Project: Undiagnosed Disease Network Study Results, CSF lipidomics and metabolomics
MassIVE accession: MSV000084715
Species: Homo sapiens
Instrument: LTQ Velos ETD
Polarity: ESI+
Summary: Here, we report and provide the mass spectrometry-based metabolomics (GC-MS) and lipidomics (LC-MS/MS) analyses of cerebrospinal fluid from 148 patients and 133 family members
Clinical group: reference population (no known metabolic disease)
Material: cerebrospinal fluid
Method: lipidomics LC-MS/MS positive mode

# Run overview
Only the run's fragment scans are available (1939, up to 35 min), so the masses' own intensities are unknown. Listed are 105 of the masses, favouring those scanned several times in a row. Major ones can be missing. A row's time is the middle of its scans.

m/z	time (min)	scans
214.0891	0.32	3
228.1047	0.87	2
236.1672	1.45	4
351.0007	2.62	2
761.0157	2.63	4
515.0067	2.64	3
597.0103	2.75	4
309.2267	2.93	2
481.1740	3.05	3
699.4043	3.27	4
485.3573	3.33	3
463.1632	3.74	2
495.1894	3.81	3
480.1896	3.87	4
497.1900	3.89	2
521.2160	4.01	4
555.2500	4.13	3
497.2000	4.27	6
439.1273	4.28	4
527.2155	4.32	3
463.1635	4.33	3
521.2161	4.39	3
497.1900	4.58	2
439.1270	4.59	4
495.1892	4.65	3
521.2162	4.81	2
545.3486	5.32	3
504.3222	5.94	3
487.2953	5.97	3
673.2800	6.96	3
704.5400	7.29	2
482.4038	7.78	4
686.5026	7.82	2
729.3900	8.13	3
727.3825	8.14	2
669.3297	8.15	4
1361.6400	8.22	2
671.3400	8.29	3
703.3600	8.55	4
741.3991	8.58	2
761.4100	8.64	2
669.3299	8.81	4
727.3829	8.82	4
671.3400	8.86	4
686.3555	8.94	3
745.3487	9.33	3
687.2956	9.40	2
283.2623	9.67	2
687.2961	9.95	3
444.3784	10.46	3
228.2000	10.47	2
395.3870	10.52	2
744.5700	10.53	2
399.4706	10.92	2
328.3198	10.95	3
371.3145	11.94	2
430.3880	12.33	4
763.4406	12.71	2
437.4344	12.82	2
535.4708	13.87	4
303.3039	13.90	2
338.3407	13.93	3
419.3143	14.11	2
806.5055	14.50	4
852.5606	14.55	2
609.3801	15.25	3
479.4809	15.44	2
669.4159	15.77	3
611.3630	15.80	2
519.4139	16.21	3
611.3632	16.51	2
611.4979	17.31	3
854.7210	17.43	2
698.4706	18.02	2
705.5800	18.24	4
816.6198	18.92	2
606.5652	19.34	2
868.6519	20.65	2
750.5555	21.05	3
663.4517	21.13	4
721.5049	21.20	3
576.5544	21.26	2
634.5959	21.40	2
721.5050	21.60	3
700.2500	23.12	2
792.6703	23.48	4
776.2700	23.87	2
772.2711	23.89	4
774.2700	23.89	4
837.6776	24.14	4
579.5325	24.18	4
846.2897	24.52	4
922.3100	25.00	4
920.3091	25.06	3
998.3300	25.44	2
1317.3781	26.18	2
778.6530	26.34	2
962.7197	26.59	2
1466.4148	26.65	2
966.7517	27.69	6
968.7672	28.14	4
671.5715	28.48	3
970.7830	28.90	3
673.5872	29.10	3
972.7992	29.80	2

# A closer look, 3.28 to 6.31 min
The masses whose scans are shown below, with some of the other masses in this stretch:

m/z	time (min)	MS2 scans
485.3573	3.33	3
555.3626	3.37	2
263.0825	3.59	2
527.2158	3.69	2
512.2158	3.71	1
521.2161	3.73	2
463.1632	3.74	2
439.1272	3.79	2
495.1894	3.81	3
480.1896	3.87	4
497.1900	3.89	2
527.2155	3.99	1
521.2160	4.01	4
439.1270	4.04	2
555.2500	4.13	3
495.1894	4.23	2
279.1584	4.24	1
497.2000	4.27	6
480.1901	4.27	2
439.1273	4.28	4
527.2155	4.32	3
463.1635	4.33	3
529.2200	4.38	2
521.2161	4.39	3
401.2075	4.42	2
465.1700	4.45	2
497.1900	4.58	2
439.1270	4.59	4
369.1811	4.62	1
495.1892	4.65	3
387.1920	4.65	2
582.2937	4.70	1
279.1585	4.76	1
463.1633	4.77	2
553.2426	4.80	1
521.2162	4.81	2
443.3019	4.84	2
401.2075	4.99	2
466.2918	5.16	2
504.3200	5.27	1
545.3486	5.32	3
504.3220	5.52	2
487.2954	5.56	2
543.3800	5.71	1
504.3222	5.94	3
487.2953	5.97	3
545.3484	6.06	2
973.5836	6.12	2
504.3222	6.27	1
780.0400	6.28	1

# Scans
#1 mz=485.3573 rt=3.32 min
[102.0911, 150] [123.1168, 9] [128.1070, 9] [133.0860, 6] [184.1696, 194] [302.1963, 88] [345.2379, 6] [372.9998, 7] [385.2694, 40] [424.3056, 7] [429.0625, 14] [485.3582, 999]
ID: C26H49N2O6+; most likely C26H48N2O6 as [M+H]+. No structure assigned. (p = 0.99). Class: Piperidines.
Annotated peaks:
m/z 102.0911 C5H12NO+
m/z 123.1168 C9H15+
m/z 128.1070 C7H14NO+
m/z 184.1696 C11H22NO+
m/z 302.1963 C15H28NO5+
m/z 385.2694 C20H37N2O5+
m/z 485.3582 precursor
Chance of each structure for C26H48N2O6 [M+H]+:
CC1(C)CC(OC(=O)CCC(=O)OC2CC(C)(C)N(CCO)C(C)(C)C2)CC(C)(C)N1CCO, p=49%
CCON1C(C)(C)CC(OC(=O)CCC(=O)OC2CC(C)(C)N(OCC)C(C)(C)C2)CC1(C)C, p=5%
not listed, p=46%

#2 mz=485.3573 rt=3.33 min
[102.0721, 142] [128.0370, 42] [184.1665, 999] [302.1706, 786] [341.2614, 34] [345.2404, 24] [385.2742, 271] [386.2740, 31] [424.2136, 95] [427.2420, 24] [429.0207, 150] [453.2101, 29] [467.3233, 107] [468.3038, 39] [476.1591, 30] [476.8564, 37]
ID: Ion formula probably C26H49N2O6+. A better scan would help confirm this.

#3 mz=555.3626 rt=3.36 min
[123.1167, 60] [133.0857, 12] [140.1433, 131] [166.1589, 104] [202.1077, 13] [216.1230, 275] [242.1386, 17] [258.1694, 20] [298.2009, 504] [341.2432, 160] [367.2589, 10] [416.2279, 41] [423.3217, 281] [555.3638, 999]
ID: C29H51N2O8+; most likely C29H50N2O8 as [M+H]+. No structure assigned. A better scan would help confirm this. (p = 0.79).
Annotated peaks:
m/z 123.1167 C9H15+
m/z 140.1433 C9H18N+
m/z 166.1589 C11H20N+
m/z 216.1230 C10H18NO4+
m/z 298.2009 C16H28NO4+
m/z 341.2432 C18H33N2O4+
m/z 416.2279 C20H34NO8+
m/z 423.3217 C24H43N2O4+
m/z 555.3638 precursor

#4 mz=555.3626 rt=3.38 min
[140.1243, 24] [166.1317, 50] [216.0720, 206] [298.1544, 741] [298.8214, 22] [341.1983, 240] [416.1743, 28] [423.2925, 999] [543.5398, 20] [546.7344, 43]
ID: C29H51N2O8+; most likely C29H50N2O8 as [M+H]+. No structure assigned. A better scan would help confirm this. (p = 0.79).
Annotated peaks:
m/z 216.0720 C5H14NO8+
m/z 341.1983 C18H29O6+

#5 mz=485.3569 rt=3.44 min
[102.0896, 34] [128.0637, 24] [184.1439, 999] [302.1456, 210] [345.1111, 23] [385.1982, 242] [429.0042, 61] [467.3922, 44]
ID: Ion formula probably C26H49N2O6+. A better scan would help confirm this. Some main peaks are unassigned, so the spectrum may be mixed.

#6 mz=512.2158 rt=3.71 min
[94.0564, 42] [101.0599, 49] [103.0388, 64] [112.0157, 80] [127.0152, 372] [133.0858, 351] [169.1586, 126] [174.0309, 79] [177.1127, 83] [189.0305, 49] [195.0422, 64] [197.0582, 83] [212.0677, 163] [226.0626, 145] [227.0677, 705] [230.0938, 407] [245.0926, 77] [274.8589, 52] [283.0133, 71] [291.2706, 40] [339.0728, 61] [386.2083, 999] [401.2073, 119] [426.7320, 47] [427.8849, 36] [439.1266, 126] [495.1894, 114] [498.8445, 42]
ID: Mass differences fit NH3 to 495.1894. Low-mass fragments fit 103.0388 C4H7O3+. Formula candidates: C21H40NO9P2+, score 0.24; C30H30N3O5+, score 0.10.

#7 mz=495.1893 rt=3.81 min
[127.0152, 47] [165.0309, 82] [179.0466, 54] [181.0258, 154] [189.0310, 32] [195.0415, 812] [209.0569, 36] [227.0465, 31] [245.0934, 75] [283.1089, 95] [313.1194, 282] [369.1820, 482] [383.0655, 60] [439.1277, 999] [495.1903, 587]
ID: Mass differences fit C4H8 to 439.1277. Formula candidates: C21H37O9P2+, score 0.10.

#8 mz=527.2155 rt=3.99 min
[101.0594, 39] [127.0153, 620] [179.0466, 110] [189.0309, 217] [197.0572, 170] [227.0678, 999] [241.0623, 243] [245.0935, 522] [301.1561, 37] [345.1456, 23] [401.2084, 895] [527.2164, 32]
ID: C22H41O10P2+; most likely C22H40O10P2 as [M+H]+. No structure assigned. (p = 0.81).
Annotated peaks:
m/z 127.0153 C2H8O4P+
m/z 179.0466 C6H12O4P+
m/z 189.0309 C7H10O4P+
m/z 197.0572 C6H14O5P+
m/z 227.0678 C7H16O6P+
m/z 241.0623 C11H14O4P+
m/z 245.0935 C11H18O4P+
m/z 401.2084 C20H34O6P+
m/z 527.2164 precursor
Chance of each structure for C22H40O10P2 [M+H]+:
COP(=O)(OC)OCC(CO)(CO)COP(=O)(OC)Oc1ccc(C(C)(C)C)cc1C(C)(C)C (in silico), p=14%
not listed, p=86%

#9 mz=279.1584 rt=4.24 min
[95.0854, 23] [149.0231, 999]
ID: [M+H]+ of C16H22O4; a weak lead is Dibutyl phthalate, CCCCOC(=O)c1ccccc1C(=O)OCCCC or something close to it. (p = 0.52).
Annotated peaks:
m/z 149.0231 C8H5O3+

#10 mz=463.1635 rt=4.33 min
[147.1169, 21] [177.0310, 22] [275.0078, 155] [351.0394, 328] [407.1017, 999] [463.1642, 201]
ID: Mass differences fit C4H8 to 407.1017. Formula candidates: C21H27N4O6S+, score 0.10.

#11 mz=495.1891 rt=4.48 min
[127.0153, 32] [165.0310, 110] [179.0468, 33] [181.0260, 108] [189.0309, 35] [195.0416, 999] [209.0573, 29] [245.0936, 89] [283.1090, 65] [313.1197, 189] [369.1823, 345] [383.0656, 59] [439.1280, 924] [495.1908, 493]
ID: Mass differences fit C4H8 to 439.1280. Formula candidates: C21H37O9P2+, score 0.10.

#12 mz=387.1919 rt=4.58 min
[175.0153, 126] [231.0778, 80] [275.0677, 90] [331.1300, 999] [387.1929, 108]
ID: Ion formula probably C21H27N2O5+. Another ion of the same compound would help confirm this. (p = 0.71).
Annotated peaks:
m/z 231.0778 C12H11N2O3+
m/z 275.0677 C13H11N2O5+
m/z 331.1300 C17H19N2O5+ (C4H8 lost)
m/z 387.1929 precursor

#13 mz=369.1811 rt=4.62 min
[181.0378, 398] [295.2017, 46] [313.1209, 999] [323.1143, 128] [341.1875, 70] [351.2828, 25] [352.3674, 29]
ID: Ion formula probably C21H25N2O4+. (p = 0.73).
Annotated peaks:
m/z 313.1209 C17H17N2O4+ (C4H8 lost)
m/z 341.1875 C20H25N2O3+ (CO lost)
Chance of each structure for C21H24N2O4 [M+H]+:
3-butyl-6,7-dimethoxy-2-(3-methoxyphenyl)quinazolin-4-one, CCCCn1c(-c2cccc(OC)c2)nc2cc(OC)c(OC)cc2c1=O, p=11%
not listed, p=89%

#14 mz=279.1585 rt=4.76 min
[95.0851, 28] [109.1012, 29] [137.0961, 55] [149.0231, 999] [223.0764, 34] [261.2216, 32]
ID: [M+H]+ of C16H22O4; a weak lead is Dibutyl phthalate, CCCCOC(=O)c1ccccc1C(=O)OCCCC or something close to it. (p = 0.51).
Annotated peaks:
m/z 137.0961 C9H13O+
m/z 149.0231 C8H5O3+

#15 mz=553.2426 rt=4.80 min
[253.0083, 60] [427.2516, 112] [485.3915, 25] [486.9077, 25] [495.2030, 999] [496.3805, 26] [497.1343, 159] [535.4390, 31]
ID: Formula candidates: C31H37O9+, score 0.27.

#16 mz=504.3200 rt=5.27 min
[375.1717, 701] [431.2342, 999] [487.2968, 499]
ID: Ion formula probably C29H47NO4P+. (p = 0.59).
Annotated peaks:
m/z 375.1717 C21H28O4P+
m/z 431.2342 C25H36O4P+ (C4H11N lost)
m/z 487.2968 C29H44O4P+ (NH3 lost)
Chance of each structure for C29H43O4P [M+NH4]+:
CC(C)(C)c1cc2c(c(C(C)(C)C)c1)OP(=O)(O)Oc1c(cc(C(C)(C)C)cc1C(C)(C)C)C2, p=47%
not listed, p=53%

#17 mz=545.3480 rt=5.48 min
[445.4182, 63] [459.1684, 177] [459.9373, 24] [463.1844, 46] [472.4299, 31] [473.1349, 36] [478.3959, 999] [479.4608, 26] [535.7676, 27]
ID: Ion formula probably C31H50N2O4P+. Another ion of the same compound would help confirm this. Some main peaks are unassigned, so the spectrum may be mixed.

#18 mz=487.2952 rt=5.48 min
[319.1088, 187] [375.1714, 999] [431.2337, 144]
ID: Tentatively CC(C)(C)c1cc2c(c(C(C)(C)C)c1)OP(=O)(O)Oc1c(cc(C(C)(C)C)cc1C(C)(C)C)C2 (C29H43O4P, [M+H]+). (p = 0.54).
Annotated peaks:
m/z 319.1088 C17H20O4P+
m/z 375.1714 C21H28O4P+
m/z 431.2337 C25H36O4P+ (C4H8 lost)
Chance of each structure for C29H43O4P [M+H]+:
CC(C)(C)c1cc2c(c(C(C)(C)C)c1)OP(=O)(O)Oc1c(cc(C(C)(C)C)cc1C(C)(C)C)C2, p=54%
CC(C)(C)c1ccc2c(C(C)(C)C)c1Cc1c(C(C)(C)C)ccc(c1C(C)(C)C)OP(=O)(O)O2, p=4%
COP1(=O)Oc2c(cc(C(C)(C)C)cc2C(C)(C)C)-c2cc(C(C)(C)C)cc(C(C)(C)C)c2O1, p=4%
CC(C)(C)c1cc2c(c(C(C)(C)C)c1)Cc1c(cc(C(C)(C)C)cc1C(C)(C)C)OP(=O)(O)O2, p=4%
not listed, p=34%

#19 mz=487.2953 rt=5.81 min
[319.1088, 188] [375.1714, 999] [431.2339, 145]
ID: Tentatively CC(C)(C)c1cc2c(c(C(C)(C)C)c1)OP(=O)(O)Oc1c(cc(C(C)(C)C)cc1C(C)(C)C)C2 (C29H43O4P, [M+H]+). (p = 0.54). Class: Organic phosphoric acids and derivatives.
Annotated peaks:
m/z 319.1088 C17H20O4P+
m/z 375.1714 C21H28O4P+
m/z 431.2339 C25H36O4P+ (C4H8 lost)
Chance of each structure for C29H43O4P [M+H]+:
CC(C)(C)c1cc2c(c(C(C)(C)C)c1)OP(=O)(O)Oc1c(cc(C(C)(C)C)cc1C(C)(C)C)C2, p=54%
CC(C)(C)c1ccc2c(C(C)(C)C)c1Cc1c(C(C)(C)C)ccc(c1C(C)(C)C)OP(=O)(O)O2, p=4%
COP1(=O)Oc2c(cc(C(C)(C)C)cc2C(C)(C)C)-c2cc(C(C)(C)C)cc(C(C)(C)C)c2O1, p=4%
CC(C)(C)c1cc2c(c(C(C)(C)C)c1)Cc1c(cc(C(C)(C)C)cc1C(C)(C)C)OP(=O)(O)O2, p=4%
not listed, p=34%

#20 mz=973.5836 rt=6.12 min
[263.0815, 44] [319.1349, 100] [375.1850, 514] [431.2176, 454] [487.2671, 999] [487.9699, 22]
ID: Ion formula probably C58H87O8P2+. A better scan would help confirm this. (p = 0.80)

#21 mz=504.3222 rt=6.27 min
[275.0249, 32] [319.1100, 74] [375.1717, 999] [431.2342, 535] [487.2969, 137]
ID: Tentatively CC(C)(C)c1cc2c(c(C(C)(C)C)c1)OP(=O)(O)Oc1c(cc(C(C)(C)C)cc1C(C)(C)C)C2 (C29H43O4P, [M+NH4]+). (p = 0.62).
Annotated peaks:
m/z 319.1100 C17H20O4P+
m/z 375.1717 C21H28O4P+
m/z 431.2342 C25H36O4P+ (C4H11N lost)
m/z 487.2969 C29H44O4P+ (NH3 lost)
Chance of each structure for C29H43O4P [M+NH4]+:
CC(C)(C)c1cc2c(c(C(C)(C)C)c1)OP(=O)(O)Oc1c(cc(C(C)(C)C)cc1C(C)(C)C)C2, p=62%
not listed, p=38%

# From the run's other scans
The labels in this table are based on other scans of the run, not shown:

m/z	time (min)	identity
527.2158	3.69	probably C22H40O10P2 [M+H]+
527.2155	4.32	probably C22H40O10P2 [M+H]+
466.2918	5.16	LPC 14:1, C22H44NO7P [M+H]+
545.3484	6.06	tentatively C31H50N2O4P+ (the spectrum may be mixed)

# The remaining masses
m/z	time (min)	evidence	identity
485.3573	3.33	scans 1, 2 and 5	probably C26H48N2O6 [M+H]+
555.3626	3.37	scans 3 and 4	probably C29H50N2O8 [M+H]+
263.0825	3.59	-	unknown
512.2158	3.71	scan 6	unknown
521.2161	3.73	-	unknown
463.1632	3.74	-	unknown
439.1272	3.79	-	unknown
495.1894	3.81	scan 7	unknown
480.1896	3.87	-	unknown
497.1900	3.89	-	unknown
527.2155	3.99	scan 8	probably C22H40O10P2 [M+H]+
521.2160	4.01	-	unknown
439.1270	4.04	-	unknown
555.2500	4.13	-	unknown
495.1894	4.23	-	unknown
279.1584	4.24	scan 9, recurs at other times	tentatively Dibutyl phthalate or an isomer, C16H22O4 [M+H]+, usually a lab contaminant (perhaps background, or a peak's tail)
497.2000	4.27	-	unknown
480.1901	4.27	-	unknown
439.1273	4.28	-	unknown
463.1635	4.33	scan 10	unknown
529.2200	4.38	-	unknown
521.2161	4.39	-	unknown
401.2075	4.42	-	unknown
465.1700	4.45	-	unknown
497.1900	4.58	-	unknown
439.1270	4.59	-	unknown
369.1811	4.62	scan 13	tentatively C21H25N2O4+
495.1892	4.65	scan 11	unknown
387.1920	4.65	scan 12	tentatively C21H27N2O5+
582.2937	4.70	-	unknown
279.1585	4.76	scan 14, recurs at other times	tentatively Dibutyl phthalate or an isomer, C16H22O4 [M+H]+, usually a lab contaminant (perhaps background, or a peak's tail)
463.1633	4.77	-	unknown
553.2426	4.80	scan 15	unknown
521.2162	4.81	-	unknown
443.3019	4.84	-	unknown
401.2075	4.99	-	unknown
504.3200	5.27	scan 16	tentatively C29H47NO4P+
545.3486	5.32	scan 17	tentatively C31H50N2O4P+ (the spectrum may be mixed)
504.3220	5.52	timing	probably [M+NH4]+ of the molecule that gives 487.2954 (C29H43O4P), usually a lab contaminant
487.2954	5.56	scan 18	tentatively CC(C)(C)c1cc2c(c(C(C)(C)C)c1)OP(=O)(O)Oc1c(cc(C(C)(C)C)cc1C(C)(C)C)C2, C29H43O4P [M+H]+, usually a lab contaminant
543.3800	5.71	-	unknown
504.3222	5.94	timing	probably [M+NH4]+ of the molecule that gives 487.2953 (C29H43O4P), usually a lab contaminant
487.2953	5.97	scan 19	tentatively CC(C)(C)c1cc2c(c(C(C)(C)C)c1)OP(=O)(O)Oc1c(cc(C(C)(C)C)cc1C(C)(C)C)C2, C29H43O4P [M+H]+, usually a lab contaminant
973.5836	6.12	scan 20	tentatively C58H87O8P2+
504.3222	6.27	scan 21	tentatively CC(C)(C)c1cc2c(c(C(C)(C)C)c1)OP(=O)(O)Oc1c(cc(C(C)(C)C)cc1C(C)(C)C)C2, C29H43O4P [M+NH4]+, usually a lab contaminant
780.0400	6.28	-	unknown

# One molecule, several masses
- At 5.56 min, 2 masses probably come from one molecule, tentatively CC(C)(C)c1cc2c(c(C(C)(C)C)c1)OP(=O)(O)Oc1c(cc(C(C)(C)C)cc1C(C)(C)C)C2 (C29H43O4P), usually a lab contaminant: 487.2954 [M+H]+ and 504.3220 [M+NH4]+.
- At 5.97 min, 2 masses probably come from one molecule, tentatively CC(C)(C)c1cc2c(c(C(C)(C)C)c1)OP(=O)(O)Oc1c(cc(C(C)(C)C)cc1C(C)(C)C)C2 (C29H43O4P), usually a lab contaminant: 487.2953 [M+H]+ and 504.3222 [M+NH4]+.